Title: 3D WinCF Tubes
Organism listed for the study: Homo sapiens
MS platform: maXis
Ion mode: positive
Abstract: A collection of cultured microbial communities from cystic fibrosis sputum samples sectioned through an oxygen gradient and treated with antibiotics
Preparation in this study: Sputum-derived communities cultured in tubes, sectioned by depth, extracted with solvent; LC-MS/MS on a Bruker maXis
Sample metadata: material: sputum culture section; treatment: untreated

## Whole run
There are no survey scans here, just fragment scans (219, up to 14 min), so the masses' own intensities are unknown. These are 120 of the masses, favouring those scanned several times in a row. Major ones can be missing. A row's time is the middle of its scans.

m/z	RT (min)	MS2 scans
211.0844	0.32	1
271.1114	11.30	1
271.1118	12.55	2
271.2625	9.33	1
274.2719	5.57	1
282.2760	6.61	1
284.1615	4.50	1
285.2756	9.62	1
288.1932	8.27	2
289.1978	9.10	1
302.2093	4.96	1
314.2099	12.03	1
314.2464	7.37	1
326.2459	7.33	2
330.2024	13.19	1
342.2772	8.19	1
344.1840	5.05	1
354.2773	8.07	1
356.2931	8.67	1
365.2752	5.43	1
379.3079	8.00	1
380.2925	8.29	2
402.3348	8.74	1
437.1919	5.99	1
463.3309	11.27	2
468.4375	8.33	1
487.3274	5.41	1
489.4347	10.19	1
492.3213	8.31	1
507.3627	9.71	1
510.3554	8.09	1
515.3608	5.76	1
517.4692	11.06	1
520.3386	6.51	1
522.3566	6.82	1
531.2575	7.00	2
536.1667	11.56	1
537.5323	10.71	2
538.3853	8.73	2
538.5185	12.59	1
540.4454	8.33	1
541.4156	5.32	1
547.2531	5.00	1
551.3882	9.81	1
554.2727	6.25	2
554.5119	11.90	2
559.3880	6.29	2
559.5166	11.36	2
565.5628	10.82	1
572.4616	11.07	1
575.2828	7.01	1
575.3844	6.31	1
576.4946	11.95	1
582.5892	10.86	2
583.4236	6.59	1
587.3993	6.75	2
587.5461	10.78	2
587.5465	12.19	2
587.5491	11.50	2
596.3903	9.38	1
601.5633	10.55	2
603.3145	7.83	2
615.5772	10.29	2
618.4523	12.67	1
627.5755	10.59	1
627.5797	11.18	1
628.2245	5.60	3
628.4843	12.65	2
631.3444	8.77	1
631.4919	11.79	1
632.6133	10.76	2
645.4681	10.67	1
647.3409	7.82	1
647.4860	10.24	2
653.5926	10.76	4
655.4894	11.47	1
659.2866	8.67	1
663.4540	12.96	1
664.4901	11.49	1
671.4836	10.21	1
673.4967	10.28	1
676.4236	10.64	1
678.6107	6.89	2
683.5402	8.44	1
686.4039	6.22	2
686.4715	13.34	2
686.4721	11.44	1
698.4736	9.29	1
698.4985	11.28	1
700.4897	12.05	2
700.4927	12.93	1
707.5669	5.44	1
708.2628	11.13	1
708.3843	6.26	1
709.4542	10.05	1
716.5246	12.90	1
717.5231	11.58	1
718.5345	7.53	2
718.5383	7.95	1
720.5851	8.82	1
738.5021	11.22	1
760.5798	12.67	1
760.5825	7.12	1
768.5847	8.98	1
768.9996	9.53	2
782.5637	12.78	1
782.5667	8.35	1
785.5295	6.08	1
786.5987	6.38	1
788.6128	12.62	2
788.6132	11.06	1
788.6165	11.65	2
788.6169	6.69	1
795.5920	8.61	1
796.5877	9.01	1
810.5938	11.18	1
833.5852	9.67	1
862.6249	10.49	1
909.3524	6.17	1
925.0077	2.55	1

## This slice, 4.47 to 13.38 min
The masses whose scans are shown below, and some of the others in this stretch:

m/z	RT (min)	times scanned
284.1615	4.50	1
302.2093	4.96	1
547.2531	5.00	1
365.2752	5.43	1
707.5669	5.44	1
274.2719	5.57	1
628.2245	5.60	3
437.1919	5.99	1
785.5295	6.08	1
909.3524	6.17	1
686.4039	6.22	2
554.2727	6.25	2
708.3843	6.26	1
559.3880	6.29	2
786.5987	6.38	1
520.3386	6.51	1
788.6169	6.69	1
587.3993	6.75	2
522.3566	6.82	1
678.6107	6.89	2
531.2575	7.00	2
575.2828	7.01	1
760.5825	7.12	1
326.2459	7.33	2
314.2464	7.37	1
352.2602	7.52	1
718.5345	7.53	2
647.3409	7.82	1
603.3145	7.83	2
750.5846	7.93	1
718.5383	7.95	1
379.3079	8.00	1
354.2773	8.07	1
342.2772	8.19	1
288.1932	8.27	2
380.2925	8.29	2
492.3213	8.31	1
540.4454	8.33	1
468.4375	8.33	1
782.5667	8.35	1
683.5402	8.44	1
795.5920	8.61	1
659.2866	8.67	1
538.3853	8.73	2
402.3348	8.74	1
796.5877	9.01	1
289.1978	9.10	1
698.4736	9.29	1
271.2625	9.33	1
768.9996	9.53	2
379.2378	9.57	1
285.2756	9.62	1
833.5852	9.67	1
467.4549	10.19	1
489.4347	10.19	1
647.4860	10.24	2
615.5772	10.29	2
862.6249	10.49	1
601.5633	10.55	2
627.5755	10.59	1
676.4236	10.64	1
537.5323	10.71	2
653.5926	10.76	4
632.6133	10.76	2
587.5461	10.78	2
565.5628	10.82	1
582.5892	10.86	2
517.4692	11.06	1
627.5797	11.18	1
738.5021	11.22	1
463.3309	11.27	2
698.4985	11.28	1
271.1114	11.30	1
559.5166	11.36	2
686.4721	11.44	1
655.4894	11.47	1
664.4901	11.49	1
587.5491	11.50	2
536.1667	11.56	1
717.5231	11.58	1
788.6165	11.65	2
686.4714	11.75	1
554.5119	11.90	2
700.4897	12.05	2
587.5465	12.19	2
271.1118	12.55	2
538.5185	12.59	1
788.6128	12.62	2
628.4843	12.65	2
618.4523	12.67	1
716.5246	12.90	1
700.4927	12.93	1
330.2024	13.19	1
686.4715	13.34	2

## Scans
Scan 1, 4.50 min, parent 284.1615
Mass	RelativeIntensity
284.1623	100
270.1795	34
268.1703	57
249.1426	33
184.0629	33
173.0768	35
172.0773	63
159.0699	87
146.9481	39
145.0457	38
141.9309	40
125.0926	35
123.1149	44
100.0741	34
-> The ion is C18H22NO2+. This scan alone may not settle the call. Some main peaks are unassigned, so the spectrum may be mixed.

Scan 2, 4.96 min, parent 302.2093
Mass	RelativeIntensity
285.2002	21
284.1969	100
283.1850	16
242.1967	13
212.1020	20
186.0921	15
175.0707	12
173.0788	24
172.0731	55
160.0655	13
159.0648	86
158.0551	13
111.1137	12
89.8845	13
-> Tentative composition C19H28NO2+. Some main peaks are unassigned, so the spectrum may be mixed.

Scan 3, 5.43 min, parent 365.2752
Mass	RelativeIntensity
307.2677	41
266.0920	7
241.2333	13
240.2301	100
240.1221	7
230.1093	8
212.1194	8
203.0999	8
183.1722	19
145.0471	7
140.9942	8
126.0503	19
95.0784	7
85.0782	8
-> Lauramidopropyl betaine, CCCCCCCCCCCC(=O)NCCC[N+](C)(C)CC(=O)[O-] or a close isomer (C19H38N2O3, [M+Na]+).
Assigned peaks:
- m/z 240.2301 C15H30NO+ loss of C4H8NNaO2
- m/z 183.1722 C12H23O+ loss of C7H15N2NaO2

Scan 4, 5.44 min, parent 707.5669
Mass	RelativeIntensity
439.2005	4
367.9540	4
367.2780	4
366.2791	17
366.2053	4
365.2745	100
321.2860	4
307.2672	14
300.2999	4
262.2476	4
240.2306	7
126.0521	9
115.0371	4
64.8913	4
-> The ion is C38H76N4NaO6+.
Assigned peaks:
- m/z 307.2672 C14H35N4O3+
- m/z 300.2999 C17H38N3O+
- m/z 240.2306 C15H30NO+
- m/z 126.0521 C4H9NNaO2+

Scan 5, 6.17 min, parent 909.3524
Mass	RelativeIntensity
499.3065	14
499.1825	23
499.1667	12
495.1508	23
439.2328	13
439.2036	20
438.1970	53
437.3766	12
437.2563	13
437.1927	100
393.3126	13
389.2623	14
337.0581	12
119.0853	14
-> Low-mass fragments fit 119.0853 C9H11+.

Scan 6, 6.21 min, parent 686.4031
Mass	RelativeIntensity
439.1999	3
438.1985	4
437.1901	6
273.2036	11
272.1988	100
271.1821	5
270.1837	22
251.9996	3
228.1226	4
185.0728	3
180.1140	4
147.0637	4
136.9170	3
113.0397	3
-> Ranked ion formulas (unconfirmed): C35H61NO10P+ 0.10.

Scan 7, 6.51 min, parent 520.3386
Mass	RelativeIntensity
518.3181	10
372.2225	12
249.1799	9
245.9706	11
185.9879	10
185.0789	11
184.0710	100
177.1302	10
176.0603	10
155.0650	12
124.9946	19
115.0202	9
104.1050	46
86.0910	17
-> The ion is C26H51NO7P+. Class: Glycerophospholipids.
Assigned peaks:
- m/z 185.0789 C9H13O4+

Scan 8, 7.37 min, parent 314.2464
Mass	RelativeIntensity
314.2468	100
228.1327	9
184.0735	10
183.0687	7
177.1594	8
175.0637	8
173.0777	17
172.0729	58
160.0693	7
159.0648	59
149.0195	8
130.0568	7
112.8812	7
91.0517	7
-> Ion C21H32NO+, likely [M+H]+ of C21H31NO; structure open. Some main peaks are unassigned, so the spectrum may be mixed.

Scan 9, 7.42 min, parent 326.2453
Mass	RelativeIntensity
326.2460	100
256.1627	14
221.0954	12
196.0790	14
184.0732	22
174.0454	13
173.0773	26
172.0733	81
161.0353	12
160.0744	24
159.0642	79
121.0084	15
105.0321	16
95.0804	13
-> The ion is C22H32NO+. This scan alone may not settle the call. Some main peaks are unassigned, so the spectrum may be mixed.

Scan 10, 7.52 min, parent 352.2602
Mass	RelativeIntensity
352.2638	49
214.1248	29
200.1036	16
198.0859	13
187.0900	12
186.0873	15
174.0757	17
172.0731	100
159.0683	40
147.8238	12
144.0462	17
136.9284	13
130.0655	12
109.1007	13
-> Low-mass fragments fit 130.0655 C9H8N+, 109.1007 C8H13+.

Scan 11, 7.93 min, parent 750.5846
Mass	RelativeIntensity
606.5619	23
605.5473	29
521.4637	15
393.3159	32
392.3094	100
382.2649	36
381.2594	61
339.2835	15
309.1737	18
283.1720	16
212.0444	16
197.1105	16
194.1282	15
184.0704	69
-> No confident match or formula.

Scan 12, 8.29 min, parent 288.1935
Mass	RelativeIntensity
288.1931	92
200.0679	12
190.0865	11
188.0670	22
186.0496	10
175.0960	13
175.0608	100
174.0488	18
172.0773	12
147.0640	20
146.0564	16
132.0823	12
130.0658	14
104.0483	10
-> Tentative composition C18H26NO2+.
Assigned peaks:
- m/z 288.1931 precursor
- m/z 190.0865 C11H12NO2+ loss of C7H14
- m/z 130.0658 C9H8N+ loss of C9H18O2
- m/z 104.0483 C7H6N+ loss of C11H20O2

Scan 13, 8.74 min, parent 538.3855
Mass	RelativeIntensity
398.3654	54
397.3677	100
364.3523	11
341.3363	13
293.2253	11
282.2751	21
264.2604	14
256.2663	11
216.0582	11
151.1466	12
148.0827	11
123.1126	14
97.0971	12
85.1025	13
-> Tentative composition C27H57NO7P+.
Assigned peaks:
- m/z 397.3677 C25H49O3+ loss of C2H8NO4P
- m/z 151.1466 C11H19+

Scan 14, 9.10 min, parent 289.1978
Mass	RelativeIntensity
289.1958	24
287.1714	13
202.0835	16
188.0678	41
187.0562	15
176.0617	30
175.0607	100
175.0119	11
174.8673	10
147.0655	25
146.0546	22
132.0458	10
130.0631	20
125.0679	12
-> Unassigned.

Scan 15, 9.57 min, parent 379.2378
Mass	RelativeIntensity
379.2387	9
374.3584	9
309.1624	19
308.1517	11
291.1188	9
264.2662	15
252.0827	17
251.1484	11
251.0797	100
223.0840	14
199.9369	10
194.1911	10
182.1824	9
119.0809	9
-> Ion C24H31N2O2+, likely [M+H]+ of C24H30N2O2; structure open.
Structure candidates for C24H30N2O2 [M+H]+, most likely first:
- 20% 1,4-bis(pentylamino)anthracene-9,10-dione, CCCCCNc1ccc(NCCCCC)c2c1C(=O)c1ccccc1C2=O
- 4% CCCCCNc1ccc(NCCC(C)C)c2c1C(=O)c1ccccc1C2=O (in silico)
- 76% none of these
Assigned peaks:
- m/z 379.2387 precursor
- m/z 251.0797 C15H11N2O2+ loss of C9H20
- m/z 223.0840 C14H11N2O+ loss of C10H20O
- m/z 194.1911 C13H24N+ loss of C11H7NO2
- m/z 119.0809 C4H11N2O2+

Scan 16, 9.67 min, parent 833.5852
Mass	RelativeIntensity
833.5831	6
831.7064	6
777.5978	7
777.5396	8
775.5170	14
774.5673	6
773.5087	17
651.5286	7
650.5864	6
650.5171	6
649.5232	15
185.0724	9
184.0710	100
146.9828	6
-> Tentatively the lipid PC 40:7 (C48H82NO8P, [M+H]+). What was isolated is the M+1 isotope of that ion.

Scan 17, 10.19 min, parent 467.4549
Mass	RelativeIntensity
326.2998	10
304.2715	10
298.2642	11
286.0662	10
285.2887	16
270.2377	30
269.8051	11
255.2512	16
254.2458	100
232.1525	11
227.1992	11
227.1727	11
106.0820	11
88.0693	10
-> Ranked ion formulas (unconfirmed): C29H59N2O2+ 0.10.

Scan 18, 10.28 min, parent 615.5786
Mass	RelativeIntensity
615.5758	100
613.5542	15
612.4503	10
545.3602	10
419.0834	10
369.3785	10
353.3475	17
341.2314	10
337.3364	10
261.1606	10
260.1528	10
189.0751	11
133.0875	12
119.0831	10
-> Tentative composition C38H76N2NaO2+. Another ion of the same compound would help confirm this.

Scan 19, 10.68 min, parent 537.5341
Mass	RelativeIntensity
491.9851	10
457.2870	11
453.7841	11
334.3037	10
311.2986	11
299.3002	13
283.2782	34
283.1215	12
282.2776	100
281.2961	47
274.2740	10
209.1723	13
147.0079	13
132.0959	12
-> Ion C34H69N2O2+, likely [M+H]+ of C34H68N2O2; structure open. This scan alone may not settle the call.
Structure candidates for C34H68N2O2 [M+H]+, most likely first:
- 22% N-[2-(hexadecanoylamino)ethyl]hexadecanamide, CCCCCCCCCCCCCCCC(=O)NCCNC(=O)CCCCCCCCCCCCCCC
- 3% 2-hexyl-N-[2-(2-hexyldecanoylamino)ethyl]decanamide, CCCCCCCCC(CCCCCC)C(=O)NCCNC(=O)C(CCCCCC)CCCCCCCC
- 75% none of these
Assigned peaks:
- m/z 282.2776 C18H36NO+
- m/z 281.2961 C18H37N2+
- m/z 274.2740 C16H36NO2+

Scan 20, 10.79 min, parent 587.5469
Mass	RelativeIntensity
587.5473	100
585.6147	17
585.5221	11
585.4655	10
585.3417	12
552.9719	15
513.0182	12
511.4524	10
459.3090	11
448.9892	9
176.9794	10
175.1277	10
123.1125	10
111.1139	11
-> Tentative composition C36H72N2NaO2+. Another ion of the same compound would help confirm this.

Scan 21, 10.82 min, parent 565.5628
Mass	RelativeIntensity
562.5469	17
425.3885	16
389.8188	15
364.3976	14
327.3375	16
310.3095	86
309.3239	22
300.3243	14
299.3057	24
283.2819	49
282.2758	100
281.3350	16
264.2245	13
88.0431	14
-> [M+H]+ of C36H72N2O2; a weak lead is N-[2-(hexadecanoylamino)ethyl]octadecanamide, CCCCCCCCCCCCCCCCCC(=O)NCCNC(=O)CCCCCCCCCCCCCCC or something close to it. This scan alone may not settle the call.
Assigned peaks:
- m/z 327.3375 C20H43N2O+
- m/z 310.3095 C20H40NO+
- m/z 309.3239 C20H41N2+
- m/z 300.3243 C19H42NO+
- m/z 299.3057 C18H39N2O+
- m/z 282.2758 C18H36NO+

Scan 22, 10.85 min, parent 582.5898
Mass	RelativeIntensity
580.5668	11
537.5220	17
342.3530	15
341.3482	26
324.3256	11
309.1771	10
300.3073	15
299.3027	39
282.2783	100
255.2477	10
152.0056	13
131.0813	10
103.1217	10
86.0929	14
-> Tentative composition C36H76N3O2+. Another ion of the same compound would help confirm this.
Assigned peaks:
- m/z 324.3256 C21H42NO+
- m/z 299.3027 C18H39N2O+
- m/z 282.2783 C18H36NO+
- m/z 131.0813 C5H11N2O2+
- m/z 103.1217 C5H15N2+

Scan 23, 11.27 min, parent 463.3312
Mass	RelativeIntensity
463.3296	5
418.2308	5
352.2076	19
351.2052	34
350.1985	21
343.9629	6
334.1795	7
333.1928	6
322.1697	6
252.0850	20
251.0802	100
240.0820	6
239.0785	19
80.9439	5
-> Ion C30H43N2O2+, likely [M+H]+ of C30H42N2O2; structure open. This scan alone may not settle the call.
Structure candidates for C30H42N2O2 [M+H]+, most likely first:
- 27% 1,4-bis(octylamino)anthracene-9,10-dione, CCCCCCCCNc1ccc(NCCCCCCCC)c2c1C(=O)c1ccccc1C2=O
- 7% 1,4-bis(2-ethylhexylamino)anthracene-9,10-dione, CCCCC(CC)CNc1ccc(NCC(CC)CCCC)c2c1C(=O)c1ccccc1C2=O
- 66% none of these
Assigned peaks:
- m/z 463.3296 precursor
- m/z 351.2052 C22H27N2O2+ loss of C8H16
- m/z 334.1795 C22H24NO2+ loss of C8H19N
- m/z 333.1928 C22H25N2O+ loss of C8H18O
- m/z 251.0802 C15H11N2O2+

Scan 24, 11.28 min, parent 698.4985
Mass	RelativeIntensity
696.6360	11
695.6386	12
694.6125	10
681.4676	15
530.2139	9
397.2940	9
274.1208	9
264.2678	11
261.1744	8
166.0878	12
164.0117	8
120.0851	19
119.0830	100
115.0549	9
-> Tentative composition C42H68NO7+. Some main peaks are unassigned, so the spectrum may be mixed.

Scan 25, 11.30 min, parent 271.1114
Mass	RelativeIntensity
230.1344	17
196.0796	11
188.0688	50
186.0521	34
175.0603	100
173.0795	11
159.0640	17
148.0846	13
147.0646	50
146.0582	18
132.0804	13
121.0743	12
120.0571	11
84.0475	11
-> Mass differences fit C2H5NO2 to 196.0796. Low-mass fragments fit 132.0804 C9H10N+.

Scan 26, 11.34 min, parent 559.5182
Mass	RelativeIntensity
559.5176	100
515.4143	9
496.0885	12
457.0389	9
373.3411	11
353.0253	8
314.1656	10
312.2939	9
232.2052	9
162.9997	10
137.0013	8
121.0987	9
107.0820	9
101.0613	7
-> Tentative composition C34H68N2NaO2+. Another ion of the same compound would help confirm this.

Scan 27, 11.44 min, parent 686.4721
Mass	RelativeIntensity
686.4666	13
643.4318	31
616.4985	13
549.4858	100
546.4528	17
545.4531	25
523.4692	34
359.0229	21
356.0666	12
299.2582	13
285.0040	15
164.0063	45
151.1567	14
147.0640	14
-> Tentative composition C35H70NNaO8P+.
Assigned peaks:
- m/z 686.4666 precursor
- m/z 643.4318 C33H65NaO8P+ loss of C2H5N
- m/z 549.4858 C33H66NaO4+ loss of C2H4NO4P
- m/z 546.4528 C34H60NO4+
- m/z 545.4531 C33H62NaO4+ loss of C2H8NO4P
- m/z 299.2582 C18H35O3+
- m/z 147.0640 C6H11O4+

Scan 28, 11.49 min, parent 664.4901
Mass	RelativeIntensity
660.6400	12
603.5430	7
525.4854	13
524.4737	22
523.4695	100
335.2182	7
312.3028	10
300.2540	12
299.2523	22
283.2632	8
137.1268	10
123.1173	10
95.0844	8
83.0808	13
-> phosphatidylethanolamine; PE 30:0; C35H70NO8P; [M+H]+.
Assigned peaks:
- m/z 525.4854 C33H65O4+ loss of C2H6NO4P
- m/z 523.4695 C33H63O4+ loss of C2H8NO4P
- m/z 335.2182 C20H31O4+
- m/z 300.2540 C17H34NO3+
- m/z 283.2632 C18H35O2+
- m/z 123.1173 C9H15+
- m/z 95.0844 C7H11+

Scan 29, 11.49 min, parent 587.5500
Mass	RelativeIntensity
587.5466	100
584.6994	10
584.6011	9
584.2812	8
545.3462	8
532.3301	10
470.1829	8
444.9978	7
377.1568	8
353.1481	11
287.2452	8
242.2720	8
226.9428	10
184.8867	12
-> Tentative composition C36H72N2NaO2+. Another ion of the same compound would help confirm this.

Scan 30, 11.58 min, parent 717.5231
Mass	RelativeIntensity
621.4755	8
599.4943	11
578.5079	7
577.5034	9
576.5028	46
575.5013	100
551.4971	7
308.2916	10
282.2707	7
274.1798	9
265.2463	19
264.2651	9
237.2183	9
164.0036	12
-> Tentative composition C39H75NO8P+. What was isolated is the M+1 isotope of that ion.

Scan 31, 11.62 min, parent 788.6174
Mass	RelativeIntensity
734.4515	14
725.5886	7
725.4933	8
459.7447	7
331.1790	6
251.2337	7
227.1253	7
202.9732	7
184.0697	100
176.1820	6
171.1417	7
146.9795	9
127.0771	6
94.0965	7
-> The ion is C44H87NO8P+.

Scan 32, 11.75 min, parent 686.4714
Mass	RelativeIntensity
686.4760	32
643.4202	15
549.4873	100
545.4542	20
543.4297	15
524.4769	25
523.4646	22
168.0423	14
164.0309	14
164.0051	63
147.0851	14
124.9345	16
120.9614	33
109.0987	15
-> Tentatively the lipid PE 30:0 (C35H70NO8P, [M+Na]+).
Assigned peaks:
- m/z 686.4760 precursor
- m/z 545.4542 C33H62NaO4+ loss of C2H8NO4P

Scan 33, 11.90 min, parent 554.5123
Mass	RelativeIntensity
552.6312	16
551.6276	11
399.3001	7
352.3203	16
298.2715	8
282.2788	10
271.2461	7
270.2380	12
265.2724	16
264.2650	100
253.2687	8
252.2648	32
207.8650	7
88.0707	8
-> The ion is C34H68NO4+. Some main peaks are unassigned, so the spectrum may be mixed.

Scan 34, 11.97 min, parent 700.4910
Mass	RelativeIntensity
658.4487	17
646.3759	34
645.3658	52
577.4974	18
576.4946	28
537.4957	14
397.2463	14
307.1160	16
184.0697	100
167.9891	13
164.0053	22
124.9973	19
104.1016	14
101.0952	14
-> Tentative composition C38H71NO8P+.

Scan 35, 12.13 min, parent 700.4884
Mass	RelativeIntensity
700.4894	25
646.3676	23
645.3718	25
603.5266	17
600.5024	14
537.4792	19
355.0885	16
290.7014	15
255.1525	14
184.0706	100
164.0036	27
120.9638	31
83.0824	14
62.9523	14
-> phosphatidylcholine; PC 30:3; C38H70NO8P; [M+H]+.

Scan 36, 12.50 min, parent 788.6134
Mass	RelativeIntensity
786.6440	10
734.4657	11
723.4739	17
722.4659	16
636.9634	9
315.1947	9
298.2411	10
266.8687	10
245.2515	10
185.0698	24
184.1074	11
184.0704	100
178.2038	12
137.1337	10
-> Tentative composition C44H87NO8P+.

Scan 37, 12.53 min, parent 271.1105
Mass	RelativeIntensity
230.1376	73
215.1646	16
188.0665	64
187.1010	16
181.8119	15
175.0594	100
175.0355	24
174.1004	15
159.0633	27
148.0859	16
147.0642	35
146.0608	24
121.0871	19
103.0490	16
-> Low-mass fragments fit 103.0490 C3H7N2O2+.

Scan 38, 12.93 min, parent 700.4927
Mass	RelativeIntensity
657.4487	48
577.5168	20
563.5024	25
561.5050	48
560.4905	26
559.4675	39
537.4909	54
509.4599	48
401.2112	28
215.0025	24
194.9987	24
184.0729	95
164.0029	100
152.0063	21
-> Level 4: C38H71NO8P+.
Assigned peaks:
- m/z 657.4487 C36H66O8P+ loss of C2H5N
- m/z 577.5168 C37H69O4+ loss of CH2NO4P
- m/z 563.5024 C36H67O4+ loss of C2H4NO4P
- m/z 559.4675 C36H63O4+ loss of C2H8NO4P

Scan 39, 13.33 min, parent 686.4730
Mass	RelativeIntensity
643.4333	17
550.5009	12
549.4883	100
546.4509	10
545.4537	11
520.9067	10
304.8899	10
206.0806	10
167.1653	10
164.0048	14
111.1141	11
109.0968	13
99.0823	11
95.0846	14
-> Tentatively the lipid PE 30:0 (C35H70NO8P, [M+Na]+). Another ion of the same compound would help confirm this.
Assigned peaks:
- m/z 643.4333 C33H65NaO8P+ loss of C2H5N
- m/z 545.4537 C33H62NaO4+ loss of C2H8NO4P
- m/z 206.0806 C11H12NO3+
- m/z 95.0846 C7H11+

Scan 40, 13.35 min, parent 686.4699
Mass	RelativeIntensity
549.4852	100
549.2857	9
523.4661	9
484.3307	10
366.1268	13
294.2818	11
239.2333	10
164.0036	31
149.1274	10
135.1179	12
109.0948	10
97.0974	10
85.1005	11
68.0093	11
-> Tentatively the lipid PE 30:0 (C35H70NO8P, [M+Na]+). Another ion of the same compound would help confirm this.
Assigned peaks:
- m/z 549.4852 C33H66NaO4+ loss of C2H4NO4P
- m/z 85.1005 C6H13+
- m/z 68.0093 CH3NNaO+

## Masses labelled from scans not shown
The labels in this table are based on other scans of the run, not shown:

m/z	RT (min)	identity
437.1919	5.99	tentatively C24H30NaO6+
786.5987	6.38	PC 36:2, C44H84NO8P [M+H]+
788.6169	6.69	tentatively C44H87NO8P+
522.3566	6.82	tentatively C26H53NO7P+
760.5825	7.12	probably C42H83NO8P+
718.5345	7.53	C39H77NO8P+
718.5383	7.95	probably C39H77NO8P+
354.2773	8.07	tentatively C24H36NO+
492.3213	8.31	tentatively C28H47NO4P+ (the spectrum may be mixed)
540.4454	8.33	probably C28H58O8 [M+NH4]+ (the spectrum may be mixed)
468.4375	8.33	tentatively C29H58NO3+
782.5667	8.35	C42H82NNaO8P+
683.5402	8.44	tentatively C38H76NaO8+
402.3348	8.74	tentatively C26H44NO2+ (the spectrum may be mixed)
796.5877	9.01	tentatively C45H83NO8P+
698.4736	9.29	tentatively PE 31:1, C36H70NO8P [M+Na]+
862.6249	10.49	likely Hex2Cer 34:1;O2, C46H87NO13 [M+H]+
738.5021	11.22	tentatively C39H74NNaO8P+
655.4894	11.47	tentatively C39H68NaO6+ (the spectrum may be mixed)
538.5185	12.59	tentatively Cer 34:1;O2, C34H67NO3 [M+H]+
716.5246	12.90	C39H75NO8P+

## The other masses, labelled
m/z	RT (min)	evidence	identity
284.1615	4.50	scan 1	probably C18H22NO2+ (the spectrum may be mixed)
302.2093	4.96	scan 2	tentatively C19H28NO2+ (the spectrum may be mixed)
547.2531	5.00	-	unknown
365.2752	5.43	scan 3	Lauramidopropyl betaine or an isomer, C19H38N2O3 [M+Na]+, usually a lab contaminant
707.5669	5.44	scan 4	C38H76N4NaO6+
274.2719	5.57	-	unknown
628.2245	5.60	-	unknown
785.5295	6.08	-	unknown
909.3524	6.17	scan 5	unknown
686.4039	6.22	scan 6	unknown
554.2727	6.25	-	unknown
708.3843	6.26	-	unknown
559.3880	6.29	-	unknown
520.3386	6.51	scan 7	C26H51NO7P+
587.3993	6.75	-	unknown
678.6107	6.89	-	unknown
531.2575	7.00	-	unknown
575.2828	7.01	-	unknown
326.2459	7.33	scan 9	probably C22H32NO+ (the spectrum may be mixed)
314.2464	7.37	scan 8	probably C21H31NO [M+H]+ (the spectrum may be mixed)
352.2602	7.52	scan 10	unknown
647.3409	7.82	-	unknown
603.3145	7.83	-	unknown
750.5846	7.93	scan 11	unknown
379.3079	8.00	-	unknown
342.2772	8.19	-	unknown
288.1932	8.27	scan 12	tentatively C18H26NO2+
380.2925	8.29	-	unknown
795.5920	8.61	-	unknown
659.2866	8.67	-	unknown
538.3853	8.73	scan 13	tentatively C27H57NO7P+
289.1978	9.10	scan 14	unknown
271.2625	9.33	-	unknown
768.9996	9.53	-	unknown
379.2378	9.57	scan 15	probably C24H30N2O2 [M+H]+
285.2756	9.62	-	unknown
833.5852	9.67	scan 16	perhaps an isotope peak of C48H83NO8P+
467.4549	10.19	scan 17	unknown
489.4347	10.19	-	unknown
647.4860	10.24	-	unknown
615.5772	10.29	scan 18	tentatively C38H76N2NaO2+
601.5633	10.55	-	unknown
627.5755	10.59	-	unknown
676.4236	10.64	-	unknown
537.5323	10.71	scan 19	probably C34H68N2O2 [M+H]+
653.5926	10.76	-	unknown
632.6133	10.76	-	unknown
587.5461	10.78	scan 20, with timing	probably [M+Na]+ of the molecule that gives 565.5628 (tentatively N-[2-(hexadecanoylamino)ethyl]octadecanamide or an isomer), usually a lab contaminant
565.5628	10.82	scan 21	tentatively N-[2-(hexadecanoylamino)ethyl]octadecanamide or an isomer, C36H72N2O2 [M+H]+, usually a lab contaminant
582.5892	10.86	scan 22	tentatively C36H76N3O2+
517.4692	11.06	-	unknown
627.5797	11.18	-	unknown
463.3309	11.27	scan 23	probably C30H42N2O2 [M+H]+
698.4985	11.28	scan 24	tentatively C42H68NO7+ (the spectrum may be mixed)
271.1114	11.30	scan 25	unknown
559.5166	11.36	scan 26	tentatively C34H68N2NaO2+
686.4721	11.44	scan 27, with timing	probably [M+Na]+ of the molecule that gives 664.4901 (PE 30:0)
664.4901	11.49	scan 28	PE 30:0, C35H70NO8P [M+H]+
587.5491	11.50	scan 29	tentatively C36H72N2NaO2+
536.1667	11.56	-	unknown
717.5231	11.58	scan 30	perhaps an isotope peak of C39H75NO8P+
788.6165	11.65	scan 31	probably C44H87NO8P+
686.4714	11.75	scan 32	tentatively PE 30:0, C35H70NO8P [M+Na]+
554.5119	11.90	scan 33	probably C34H68NO4+ (the spectrum may be mixed)
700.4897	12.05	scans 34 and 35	PC 30:3, C38H70NO8P [M+H]+
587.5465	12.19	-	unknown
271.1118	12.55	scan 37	unknown
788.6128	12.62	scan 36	tentatively C44H87NO8P+
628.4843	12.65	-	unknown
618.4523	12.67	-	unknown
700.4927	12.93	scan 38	C38H71NO8P+
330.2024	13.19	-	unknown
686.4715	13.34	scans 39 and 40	tentatively PE 30:0, C35H70NO8P [M+Na]+

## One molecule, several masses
- At 10.82 min, 2 masses probably come from one molecule, tentatively N-[2-(hexadecanoylamino)ethyl]octadecanamide or an isomer (C36H72N2O2), usually a lab contaminant: 565.5628 [M+H]+ and 587.5461 [M+Na]+.
- At 11.49 min, 2 masses probably come from one molecule, PE 30:0 (C35H70NO8P): 664.4901 [M+H]+ and 686.4721 [M+Na]+.